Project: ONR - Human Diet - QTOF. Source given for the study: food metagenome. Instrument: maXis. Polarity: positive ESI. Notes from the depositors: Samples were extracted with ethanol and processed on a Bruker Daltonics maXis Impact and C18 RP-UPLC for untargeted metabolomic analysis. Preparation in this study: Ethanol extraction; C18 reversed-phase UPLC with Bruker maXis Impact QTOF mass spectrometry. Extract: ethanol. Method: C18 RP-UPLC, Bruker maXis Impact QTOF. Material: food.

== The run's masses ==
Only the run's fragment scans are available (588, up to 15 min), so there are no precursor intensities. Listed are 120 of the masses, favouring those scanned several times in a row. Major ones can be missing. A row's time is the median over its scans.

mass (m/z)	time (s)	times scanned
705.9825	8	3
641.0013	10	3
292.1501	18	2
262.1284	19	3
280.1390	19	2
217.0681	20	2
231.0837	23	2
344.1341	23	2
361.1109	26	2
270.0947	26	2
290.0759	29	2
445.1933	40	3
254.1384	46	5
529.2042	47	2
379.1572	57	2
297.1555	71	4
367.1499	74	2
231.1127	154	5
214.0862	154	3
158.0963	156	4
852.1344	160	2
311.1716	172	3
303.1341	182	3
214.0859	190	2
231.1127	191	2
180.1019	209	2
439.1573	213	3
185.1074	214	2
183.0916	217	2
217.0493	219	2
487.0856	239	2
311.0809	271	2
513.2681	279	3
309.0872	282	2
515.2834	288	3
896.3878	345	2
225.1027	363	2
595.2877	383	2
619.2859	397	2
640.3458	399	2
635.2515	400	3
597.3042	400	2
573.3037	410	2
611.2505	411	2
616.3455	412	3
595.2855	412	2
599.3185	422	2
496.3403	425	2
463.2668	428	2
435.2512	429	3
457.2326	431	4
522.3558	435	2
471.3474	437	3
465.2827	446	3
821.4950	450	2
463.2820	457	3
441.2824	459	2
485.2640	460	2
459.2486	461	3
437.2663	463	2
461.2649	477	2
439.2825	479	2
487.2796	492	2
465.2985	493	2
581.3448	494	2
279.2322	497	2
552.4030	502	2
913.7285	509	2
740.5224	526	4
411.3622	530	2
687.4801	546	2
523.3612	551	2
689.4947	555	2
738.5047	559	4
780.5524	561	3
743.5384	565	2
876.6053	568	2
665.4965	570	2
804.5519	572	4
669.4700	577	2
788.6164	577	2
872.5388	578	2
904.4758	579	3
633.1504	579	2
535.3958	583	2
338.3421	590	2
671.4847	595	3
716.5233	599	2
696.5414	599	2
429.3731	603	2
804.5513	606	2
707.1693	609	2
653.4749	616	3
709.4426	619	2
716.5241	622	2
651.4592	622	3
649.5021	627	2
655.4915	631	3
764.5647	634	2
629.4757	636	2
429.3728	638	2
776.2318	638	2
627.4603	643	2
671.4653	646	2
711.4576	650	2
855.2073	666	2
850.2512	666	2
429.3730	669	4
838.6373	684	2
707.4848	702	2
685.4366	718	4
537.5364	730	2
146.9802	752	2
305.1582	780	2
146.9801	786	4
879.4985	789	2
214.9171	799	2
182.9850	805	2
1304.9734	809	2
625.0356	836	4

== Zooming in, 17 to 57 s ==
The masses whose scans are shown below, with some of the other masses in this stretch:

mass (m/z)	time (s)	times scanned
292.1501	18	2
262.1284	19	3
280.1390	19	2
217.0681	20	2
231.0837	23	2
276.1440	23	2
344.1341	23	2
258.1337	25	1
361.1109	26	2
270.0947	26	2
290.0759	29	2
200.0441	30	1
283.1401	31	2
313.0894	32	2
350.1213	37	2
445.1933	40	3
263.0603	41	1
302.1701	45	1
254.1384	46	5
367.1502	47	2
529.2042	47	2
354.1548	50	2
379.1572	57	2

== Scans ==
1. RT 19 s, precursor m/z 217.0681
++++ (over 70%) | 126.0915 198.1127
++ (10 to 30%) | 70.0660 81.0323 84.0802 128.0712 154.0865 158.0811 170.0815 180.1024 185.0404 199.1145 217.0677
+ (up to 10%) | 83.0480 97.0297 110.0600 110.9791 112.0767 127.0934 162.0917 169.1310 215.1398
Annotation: By mass alone: 110.0600 C6H8NO+.

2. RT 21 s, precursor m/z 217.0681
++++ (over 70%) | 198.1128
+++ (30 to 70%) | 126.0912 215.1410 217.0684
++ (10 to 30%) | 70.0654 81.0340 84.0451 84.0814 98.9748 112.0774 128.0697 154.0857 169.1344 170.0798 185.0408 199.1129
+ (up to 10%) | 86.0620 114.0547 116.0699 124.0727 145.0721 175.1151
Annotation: Precursor loses CH4O to 185.0408. By mass alone: 114.0547 C5H8NO2+, 81.0340 C5H5O+, 70.0654 C4H8N+. Often a marker: 70.0654 (proline immonium); isomers are possible.

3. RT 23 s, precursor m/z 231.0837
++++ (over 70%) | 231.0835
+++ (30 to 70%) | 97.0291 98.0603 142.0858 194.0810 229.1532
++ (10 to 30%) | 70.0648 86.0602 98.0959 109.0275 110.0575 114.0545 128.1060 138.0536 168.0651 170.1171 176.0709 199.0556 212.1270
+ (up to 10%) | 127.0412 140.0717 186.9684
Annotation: By mass alone: 114.0545 C5H8NO2+, 98.0603 C5H8NO+, 86.0602 C4H8NO+, 70.0648 C4H8N+. Often a marker: 70.0648 (proline immonium); isomers are possible.

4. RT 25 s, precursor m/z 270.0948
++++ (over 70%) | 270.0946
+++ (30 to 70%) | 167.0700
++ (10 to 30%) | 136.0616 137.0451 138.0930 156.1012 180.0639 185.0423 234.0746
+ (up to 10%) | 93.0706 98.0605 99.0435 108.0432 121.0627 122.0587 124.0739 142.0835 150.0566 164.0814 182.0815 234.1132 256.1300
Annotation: Best ion formula, uncertain: C10H17NNaO6+. (p = 0.55).
Peaks:
m/z 270.0946 C10H17NNaO6+ (precursor)
m/z 185.0423 C6H10NaO5+ loss of C4H7NO
m/z 182.0815 C9H12NO3+
m/z 180.0639 C7H11NNaO3+ loss of C3H6O3
m/z 167.0700 C9H11O3+
m/z 156.1012 C8H14NO2+ loss of C2H3NaO4
m/z 142.0835 C5H13NNaO2+ loss of C5H4O4
m/z 137.0451 C4H9O5+ loss of C6H8NNaO
m/z 124.0739 C5H11NNaO+ loss of C5H6O5
m/z 121.0627 C6H10NaO+ loss of C4H7NO5
m/z 99.0435 C5H7O2+ loss of C5H10NNaO4
m/z 98.0605 C5H8NO+ loss of C5H9NaO5
m/z 93.0706 C7H9+ loss of C3H8NNaO6

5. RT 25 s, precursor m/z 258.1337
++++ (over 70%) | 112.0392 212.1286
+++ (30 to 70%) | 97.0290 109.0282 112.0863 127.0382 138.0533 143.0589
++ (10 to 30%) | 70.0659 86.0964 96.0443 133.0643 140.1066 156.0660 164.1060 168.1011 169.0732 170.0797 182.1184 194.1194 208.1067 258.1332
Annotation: Best ion formula, uncertain: C12H20NO5+. (p = 0.86).
Peaks:
m/z 212.1286 C11H18NO3+ loss of CH2O2
m/z 182.1184 C10H16NO2+ loss of C2H4O3
m/z 169.0732 C8H11NO3+•
m/z 168.1011 C9H14NO2+ loss of C3H6O3
m/z 164.1060 C10H14NO+ loss of C2H6O4
m/z 156.0660 C7H10NO3+ loss of C5H10O2
m/z 140.1066 C8H14NO+ loss of C4H6O4
m/z 133.0643 C9H9O+
m/z 127.0382 C6H7O3+ loss of C6H13NO2
m/z 112.0392 C5H6NO2+ loss of C7H14O3
m/z 109.0282 C6H5O2+ loss of C6H15NO3
m/z 97.0290 C5H5O2+ loss of C7H15NO3
m/z 96.0443 C5H6NO+ loss of C7H14O4
m/z 86.0964 C5H12N+ loss of C7H8O5
m/z 70.0659 C4H8N+ loss of C8H12O5

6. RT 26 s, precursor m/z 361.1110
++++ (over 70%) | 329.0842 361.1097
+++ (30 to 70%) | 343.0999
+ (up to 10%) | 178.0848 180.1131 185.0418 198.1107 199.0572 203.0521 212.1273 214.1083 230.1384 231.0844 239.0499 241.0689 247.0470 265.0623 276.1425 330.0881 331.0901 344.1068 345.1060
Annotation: Likely formula C13H22O10 ([M+Na]+, ion C13H22NaO10+). (p = 0.86).
Peaks:
m/z 361.1097 C13H22NaO10+ (precursor)
m/z 343.0999 C13H20NaO9+ loss of H2O
m/z 329.0842 C12H18NaO9+ loss of CH4O
m/z 241.0689 C9H14NaO6+ loss of C4H8O4
m/z 231.0844 C8H16NaO6+ loss of C5H6O4
m/z 203.0521 C6H12NaO6+ loss of C7H10O4
m/z 185.0418 C6H10NaO5+ loss of C7H12O5

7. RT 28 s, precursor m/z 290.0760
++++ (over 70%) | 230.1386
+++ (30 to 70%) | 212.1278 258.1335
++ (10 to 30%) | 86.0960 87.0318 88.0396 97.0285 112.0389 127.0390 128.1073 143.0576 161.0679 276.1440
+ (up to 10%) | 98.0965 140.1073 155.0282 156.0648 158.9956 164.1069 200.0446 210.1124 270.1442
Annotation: By mass alone: 127.0390 C6H7O3+, 112.0389 C5H6NO2+, 97.0285 C5H5O2+, 88.0396 C3H6NO2+, 86.0960 C5H12N+.

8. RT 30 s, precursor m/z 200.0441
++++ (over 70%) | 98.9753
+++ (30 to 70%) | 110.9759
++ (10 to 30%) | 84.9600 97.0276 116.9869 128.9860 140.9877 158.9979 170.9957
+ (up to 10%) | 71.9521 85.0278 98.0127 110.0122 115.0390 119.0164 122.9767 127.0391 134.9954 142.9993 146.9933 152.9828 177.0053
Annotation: Probably not a sample metabolite as such: calcium adduct ion, CaC4H13N2O3Na+. (p = 0.69)

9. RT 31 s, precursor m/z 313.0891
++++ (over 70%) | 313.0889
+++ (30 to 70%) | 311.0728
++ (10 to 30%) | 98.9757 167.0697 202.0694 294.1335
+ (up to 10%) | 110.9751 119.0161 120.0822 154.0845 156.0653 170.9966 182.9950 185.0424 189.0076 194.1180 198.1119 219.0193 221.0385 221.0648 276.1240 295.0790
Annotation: Precursor loses H2O to 295.0790. By mass alone: 156.0653 C7H10NO3+.

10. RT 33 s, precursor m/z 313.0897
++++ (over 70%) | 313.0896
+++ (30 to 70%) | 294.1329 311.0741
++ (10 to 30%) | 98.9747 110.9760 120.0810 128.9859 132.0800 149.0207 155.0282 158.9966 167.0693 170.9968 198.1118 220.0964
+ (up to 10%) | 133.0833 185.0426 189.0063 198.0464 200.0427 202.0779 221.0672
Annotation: By mass alone: 120.0810 C8H10N+. Often a marker: 120.0810 (phenylalanine immonium); isomers are possible.

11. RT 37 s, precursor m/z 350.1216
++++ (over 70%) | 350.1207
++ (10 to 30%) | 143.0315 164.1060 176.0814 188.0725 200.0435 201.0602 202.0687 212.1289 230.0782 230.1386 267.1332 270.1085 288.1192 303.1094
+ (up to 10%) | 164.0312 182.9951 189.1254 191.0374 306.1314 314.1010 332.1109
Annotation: Likely formula C15H21NO7 ([M+Na]+, ion C15H21NNaO7+). This scan alone may not settle the call. (p = 0.91).
Peaks:
m/z 350.1207 C15H21NNaO7+ (precursor)
m/z 332.1109 C15H19NNaO6+ loss of H2O
m/z 306.1314 C14H21NNaO5+ loss of CO2
m/z 288.1192 C13H20O7+•
m/z 230.1386 C11H20NO4+ loss of C4HNaO3
m/z 230.0782 C11H13NNaO3+ loss of C4H8O4
m/z 212.1289 C11H18NO3+ loss of C4H3NaO4
m/z 202.0687 C6H13NNaO5+ loss of C9H8O2
m/z 200.0435 C10H9NaO3+•
m/z 189.1254 C11H18NaO+ loss of C4H3NO6
m/z 164.1060 C10H14NO+ loss of C5H7NaO6
m/z 164.0312 C6H7NNaO3+ loss of C9H14O4
m/z 143.0315 C4H8NaO4+

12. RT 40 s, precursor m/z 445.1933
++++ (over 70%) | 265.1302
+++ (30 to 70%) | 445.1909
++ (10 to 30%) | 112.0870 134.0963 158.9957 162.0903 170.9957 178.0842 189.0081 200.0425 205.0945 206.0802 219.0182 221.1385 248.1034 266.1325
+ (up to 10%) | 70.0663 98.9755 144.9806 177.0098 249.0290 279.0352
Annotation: Precursor loses C6H12O6 to 265.1302. By mass alone: 134.0963 C9H12N+, 112.0870 C5H10N3+.

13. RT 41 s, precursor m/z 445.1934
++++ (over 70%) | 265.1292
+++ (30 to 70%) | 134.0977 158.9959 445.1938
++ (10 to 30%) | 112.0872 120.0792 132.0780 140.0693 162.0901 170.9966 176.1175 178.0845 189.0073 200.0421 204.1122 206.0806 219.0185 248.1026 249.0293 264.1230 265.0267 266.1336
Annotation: Precursor loses C6H12O6 to 265.1292. By mass alone: 112.0872 C5H10N3+.

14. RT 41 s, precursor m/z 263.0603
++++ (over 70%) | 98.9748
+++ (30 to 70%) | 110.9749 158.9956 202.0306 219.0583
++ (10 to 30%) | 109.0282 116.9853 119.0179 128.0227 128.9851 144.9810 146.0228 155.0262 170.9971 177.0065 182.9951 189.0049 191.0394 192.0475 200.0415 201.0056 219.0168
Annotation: Not annotated.

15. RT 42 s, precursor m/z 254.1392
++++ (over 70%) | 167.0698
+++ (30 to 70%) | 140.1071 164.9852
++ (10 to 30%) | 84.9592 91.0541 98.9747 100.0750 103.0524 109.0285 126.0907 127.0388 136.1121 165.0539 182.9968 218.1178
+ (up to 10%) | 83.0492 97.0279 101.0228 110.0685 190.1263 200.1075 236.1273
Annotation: Best ion formula, uncertain: C13H20NO4+. (p = 0.54).
Peaks:
m/z 236.1273 C13H18NO3+ loss of H2O
m/z 218.1178 C13H16NO2+ loss of 2 H2O
m/z 200.1075 C13H14NO+ loss of 3 H2O
m/z 167.0698 C9H11O3+ loss of C4H9NO
m/z 165.0539 C9H9O3+ loss of C4H11NO
m/z 140.1071 C8H14NO+ loss of C5H6O3
m/z 136.1121 C9H14N+ loss of C4H6O4
m/z 127.0388 C6H7O3+ loss of C7H13NO
m/z 126.0907 C7H12NO+ loss of C6H8O3
m/z 109.0285 C6H5O2+ loss of C7H15NO2
m/z 101.0228 C4H5O3+ loss of C9H15NO
m/z 100.0750 C5H10NO+ loss of C8H10O3
m/z 97.0279 C5H5O2+ loss of C8H15NO2
m/z 91.0541 C7H7+ loss of C6H13NO4
m/z 83.0492 C5H7O+ loss of C8H13NO3

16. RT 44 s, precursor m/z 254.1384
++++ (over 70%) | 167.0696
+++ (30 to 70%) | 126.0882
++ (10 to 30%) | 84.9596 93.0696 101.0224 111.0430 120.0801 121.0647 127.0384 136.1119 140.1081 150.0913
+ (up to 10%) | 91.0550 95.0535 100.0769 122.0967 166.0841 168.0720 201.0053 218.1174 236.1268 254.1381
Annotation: Likely formula C13H19NO4 ([M+H]+, ion C13H20NO4+). (p = 0.88).
Peaks:
m/z 254.1381 C13H20NO4+ (precursor)
m/z 218.1174 C13H16NO2+ loss of 2 H2O
m/z 167.0696 C9H11O3+ loss of C4H9NO
m/z 150.0913 C9H12NO+ loss of C4H8O3
m/z 136.1119 C9H14N+ loss of C4H6O4
m/z 127.0384 C6H7O3+ loss of C7H13NO
m/z 122.0967 C8H12N+ loss of C5H8O4
m/z 121.0647 C8H9O+ loss of C5H11NO3
m/z 120.0801 C8H10N+ loss of C5H10O4
m/z 111.0430 C6H7O2+ loss of C7H13NO2
m/z 101.0224 C4H5O3+ loss of C9H15NO
m/z 93.0696 C7H9+ loss of C6H11NO4
m/z 91.0550 C7H7+ loss of C6H13NO4

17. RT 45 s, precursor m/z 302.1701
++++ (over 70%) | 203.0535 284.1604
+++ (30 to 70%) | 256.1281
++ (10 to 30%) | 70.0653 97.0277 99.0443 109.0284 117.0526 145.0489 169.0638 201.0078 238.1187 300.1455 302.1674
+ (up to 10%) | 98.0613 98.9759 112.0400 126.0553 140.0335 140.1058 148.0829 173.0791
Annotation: Precursor loses H2O to 284.1604, C2H6O to 256.1281. By mass alone: 126.0553 C6H8NO2+, 109.0284 C6H5O2+, 99.0443 C5H7O2+, 70.0653 C4H8N+. Often a marker: 70.0653 (proline immonium); isomers are possible.

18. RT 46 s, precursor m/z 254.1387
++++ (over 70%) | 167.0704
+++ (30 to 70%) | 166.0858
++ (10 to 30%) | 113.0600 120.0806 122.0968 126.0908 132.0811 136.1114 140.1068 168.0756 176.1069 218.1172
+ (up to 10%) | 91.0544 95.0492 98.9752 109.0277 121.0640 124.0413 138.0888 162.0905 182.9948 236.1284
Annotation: Likely formula C13H19NO4 ([M+H]+, ion C13H20NO4+). This scan alone may not settle the call. (p = 0.86).
Peaks:
m/z 236.1284 C13H18NO3+ loss of H2O
m/z 218.1172 C13H16NO2+ loss of 2 H2O
m/z 176.1069 C11H14NO+ loss of C2H6O3
m/z 167.0704 C9H11O3+ loss of C4H9NO
m/z 166.0858 C9H12NO2+ loss of C4H8O2
m/z 162.0905 C10H12NO+ loss of C3H8O3
m/z 140.1068 C8H14NO+ loss of C5H6O3
m/z 136.1114 C9H14N+ loss of C4H6O4
m/z 132.0811 C9H10N+ loss of C4H10O4
m/z 126.0908 C7H12NO+ loss of C6H8O3
m/z 122.0968 C8H12N+ loss of C5H8O4
m/z 121.0640 C8H9O+ loss of C5H11NO3
m/z 120.0806 C8H10N+ loss of C5H10O4
m/z 113.0600 C6H9O2+ loss of C7H11NO2
m/z 109.0277 C6H5O2+ loss of C7H15NO2
m/z 95.0492 C6H7O+ loss of C7H13NO3
m/z 91.0544 C7H7+ loss of C6H13NO4

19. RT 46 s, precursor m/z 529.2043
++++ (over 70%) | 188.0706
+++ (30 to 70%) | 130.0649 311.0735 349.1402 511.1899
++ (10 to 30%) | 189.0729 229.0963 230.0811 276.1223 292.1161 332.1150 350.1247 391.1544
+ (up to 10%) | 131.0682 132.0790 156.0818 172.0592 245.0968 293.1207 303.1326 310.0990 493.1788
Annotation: Best ion formula, uncertain: C23H33N2O12+. (p = 0.54).
Peaks:
m/z 391.1544 C12H27N2O12+ loss of C11H6
m/z 350.1247 C20H18N2O4+•
m/z 349.1402 C17H21N2O6+ loss of C6H12O6
m/z 332.1150 C20H16N2O3+•
m/z 276.1223 C15H18NO4+
m/z 245.0968 C18H13O+
m/z 230.0811 C13H12NO3+
m/z 229.0963 C13H13N2O2+
m/z 188.0706 C11H10NO2+
m/z 130.0649 C9H8N+

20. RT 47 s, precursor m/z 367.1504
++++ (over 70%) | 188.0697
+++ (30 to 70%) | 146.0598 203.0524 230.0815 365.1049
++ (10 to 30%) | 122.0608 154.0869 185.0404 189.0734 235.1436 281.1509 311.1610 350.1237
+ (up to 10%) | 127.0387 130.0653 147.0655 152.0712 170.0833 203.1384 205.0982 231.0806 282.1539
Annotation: [M+H]+ of C17H22N2O7; a weak lead is 1-beta-D-Glucopyranosyl-L-tryptophan, NC(Cc1cn(C2OC(CO)C(O)C(O)C2O)c2ccccc12)C(=O)O or something close to it. (p = 0.65).
Peaks:
m/z 350.1237 C17H20NO7+ loss of NH3
m/z 311.1610 C15H23N2O5+ loss of C2O2
m/z 235.1436 C13H19N2O2+ loss of C4H4O5
m/z 230.0815 C13H12NO3+ loss of C4H11NO4
m/z 203.1384 C9H19N2O3+ loss of C8H4O4
m/z 188.0697 C11H10NO2+ loss of C6H13NO5
m/z 185.0404 C3H9N2O7+ loss of C14H14
m/z 154.0869 C8H12NO2+
m/z 152.0712 C8H10NO2+
m/z 146.0598 C9H8NO+
m/z 130.0653 C9H8N+
m/z 127.0387 C6H7O3+
m/z 122.0608 C7H8NO+
Candidates for C17H22N2O7 [M+H]+, with the chance of each:
1-beta-D-Glucopyranosyl-L-tryptophan, NC(Cc1cn(C2OC(CO)C(O)C(O)C2O)c2ccccc12)C(=O)O (17%)
Tryptophan 2-C-mannoside, NC(Cc1c(C2OC(CO)C(O)C(O)C2O)[nH]c2ccccc12)C(=O)O (7%)
not listed (76%)

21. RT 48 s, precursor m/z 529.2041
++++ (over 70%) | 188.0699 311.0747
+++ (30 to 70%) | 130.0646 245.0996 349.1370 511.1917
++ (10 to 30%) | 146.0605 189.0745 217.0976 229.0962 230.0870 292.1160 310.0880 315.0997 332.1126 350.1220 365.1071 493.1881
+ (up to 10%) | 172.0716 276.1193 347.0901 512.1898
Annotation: Best ion formula, uncertain: C23H33N2O12+. This scan alone may not settle the call. (p = 0.60).
Peaks:
m/z 511.1917 C23H31N2O11+ loss of H2O
m/z 365.1071 C14H21O11+ loss of C9H12N2O
m/z 350.1220 C17H20NO7+ loss of C6H13NO5
m/z 349.1370 C14H23NO9+•
m/z 332.1126 C17H18NO6+ loss of C6H15NO6
m/z 230.0870 C6H16NO8+
m/z 229.0962 C13H13N2O2+
m/z 217.0976 C12H13N2O2+
m/z 188.0699 C11H10NO2+
m/z 146.0605 C9H8NO+
m/z 130.0646 C9H8N+

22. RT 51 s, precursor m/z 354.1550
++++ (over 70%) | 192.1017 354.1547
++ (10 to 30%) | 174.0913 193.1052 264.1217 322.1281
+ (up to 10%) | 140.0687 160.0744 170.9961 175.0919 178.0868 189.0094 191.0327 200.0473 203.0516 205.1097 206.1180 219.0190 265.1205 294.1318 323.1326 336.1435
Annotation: Best ion formula, uncertain: C17H24NO7+. (p = 0.62).
Peaks:
m/z 354.1547 C17H24NO7+ (precursor)
m/z 336.1435 C17H22NO6+ loss of H2O
m/z 322.1281 C16H20NO6+ loss of CH4O
m/z 206.1180 C12H16NO2+ loss of C5H8O5
m/z 192.1017 C11H14NO2+ loss of C6H10O5
m/z 178.0868 C10H12NO2+ loss of C7H12O5
m/z 174.0913 C11H12NO+ loss of C6H12O6

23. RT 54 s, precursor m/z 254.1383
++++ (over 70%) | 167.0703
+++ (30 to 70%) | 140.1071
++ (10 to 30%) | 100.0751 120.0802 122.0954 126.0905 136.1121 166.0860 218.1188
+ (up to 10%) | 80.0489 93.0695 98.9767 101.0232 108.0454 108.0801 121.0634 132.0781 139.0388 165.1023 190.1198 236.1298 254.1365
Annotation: Likely formula C13H19NO4 ([M+H]+, ion C13H20NO4+). (p = 0.90).
Peaks:
m/z 254.1365 C13H20NO4+ (precursor)
m/z 167.0703 C9H11O3+ loss of C4H9NO
m/z 166.0860 C9H12NO2+ loss of C4H8O2
m/z 140.1071 C8H14NO+ loss of C5H6O3
m/z 139.0388 C7H7O3+ loss of C6H13NO
m/z 136.1121 C9H14N+ loss of C4H6O4
m/z 126.0905 C7H12NO+ loss of C6H8O3
m/z 122.0954 C8H12N+ loss of C5H8O4
m/z 120.0802 C8H10N+ loss of C5H10O4
m/z 108.0801 C7H10N+ loss of C6H10O4
m/z 101.0232 C4H5O3+ loss of C9H15NO
m/z 100.0751 C5H10NO+ loss of C8H10O3
m/z 93.0695 C7H9+ loss of C6H11NO4
m/z 80.0489 C5H6N+ loss of C8H14O4

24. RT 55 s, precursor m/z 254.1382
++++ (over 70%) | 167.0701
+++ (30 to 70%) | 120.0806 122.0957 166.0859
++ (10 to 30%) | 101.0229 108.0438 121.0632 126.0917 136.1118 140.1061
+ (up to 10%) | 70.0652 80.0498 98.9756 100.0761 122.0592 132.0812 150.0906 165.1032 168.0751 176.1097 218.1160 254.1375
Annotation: Likely formula C13H19NO4 ([M+H]+, ion C13H20NO4+). This scan alone may not settle the call. (p = 0.85).
Peaks:
m/z 254.1375 C13H20NO4+ (precursor)
m/z 167.0701 C9H11O3+ loss of C4H9NO
m/z 166.0859 C9H12NO2+ loss of C4H8O2
m/z 150.0906 C9H12NO+ loss of C4H8O3
m/z 140.1061 C8H14NO+ loss of C5H6O3
m/z 136.1118 C9H14N+ loss of C4H6O4
m/z 132.0812 C9H10N+ loss of C4H10O4
m/z 126.0917 C7H12NO+ loss of C6H8O3
m/z 122.0957 C8H12N+ loss of C5H8O4
m/z 122.0592 C7H8NO+ loss of C6H12O3
m/z 120.0806 C8H10N+ loss of C5H10O4
m/z 108.0438 C6H6NO+ loss of C7H14O3
m/z 101.0229 C4H5O3+ loss of C9H15NO
m/z 100.0761 C5H10NO+ loss of C8H10O3
m/z 80.0498 C5H6N+ loss of C8H14O4
m/z 70.0652 C4H8N+ loss of C9H12O4

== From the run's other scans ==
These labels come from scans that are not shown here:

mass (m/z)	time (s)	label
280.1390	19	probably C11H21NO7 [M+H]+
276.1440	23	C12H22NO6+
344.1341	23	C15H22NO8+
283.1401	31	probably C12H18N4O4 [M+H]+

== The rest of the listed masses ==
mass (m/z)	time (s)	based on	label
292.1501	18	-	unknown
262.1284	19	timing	probably [M+H-H2O]+ of the molecule that gives 280.1390 (C11H21NO7)
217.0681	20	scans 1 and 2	unknown
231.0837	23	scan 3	unknown
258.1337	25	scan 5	tentatively C12H20NO5+
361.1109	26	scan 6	probably C13H22O10 [M+Na]+
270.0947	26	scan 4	tentatively C10H17NNaO6+
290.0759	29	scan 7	unknown
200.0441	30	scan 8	probably a calcium adduct ion
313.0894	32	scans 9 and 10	unknown
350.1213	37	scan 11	probably C15H21NO7 [M+Na]+
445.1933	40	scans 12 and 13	unknown
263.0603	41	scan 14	unknown
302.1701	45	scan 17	unknown
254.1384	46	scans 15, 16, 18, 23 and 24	probably C13H19NO4 [M+H]+
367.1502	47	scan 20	tentatively 1-beta-D-Glucopyranosyl-L-tryptophan or an isomer, C17H22N2O7 [M+H]+
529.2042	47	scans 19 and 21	tentatively C23H33N2O12+
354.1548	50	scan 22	tentatively C17H24NO7+
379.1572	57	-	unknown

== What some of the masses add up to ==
- At 19 s, 2 masses probably come from one molecule, C11H21NO7: 280.1390 [M+H]+ and 262.1284 [M+H-H2O]+.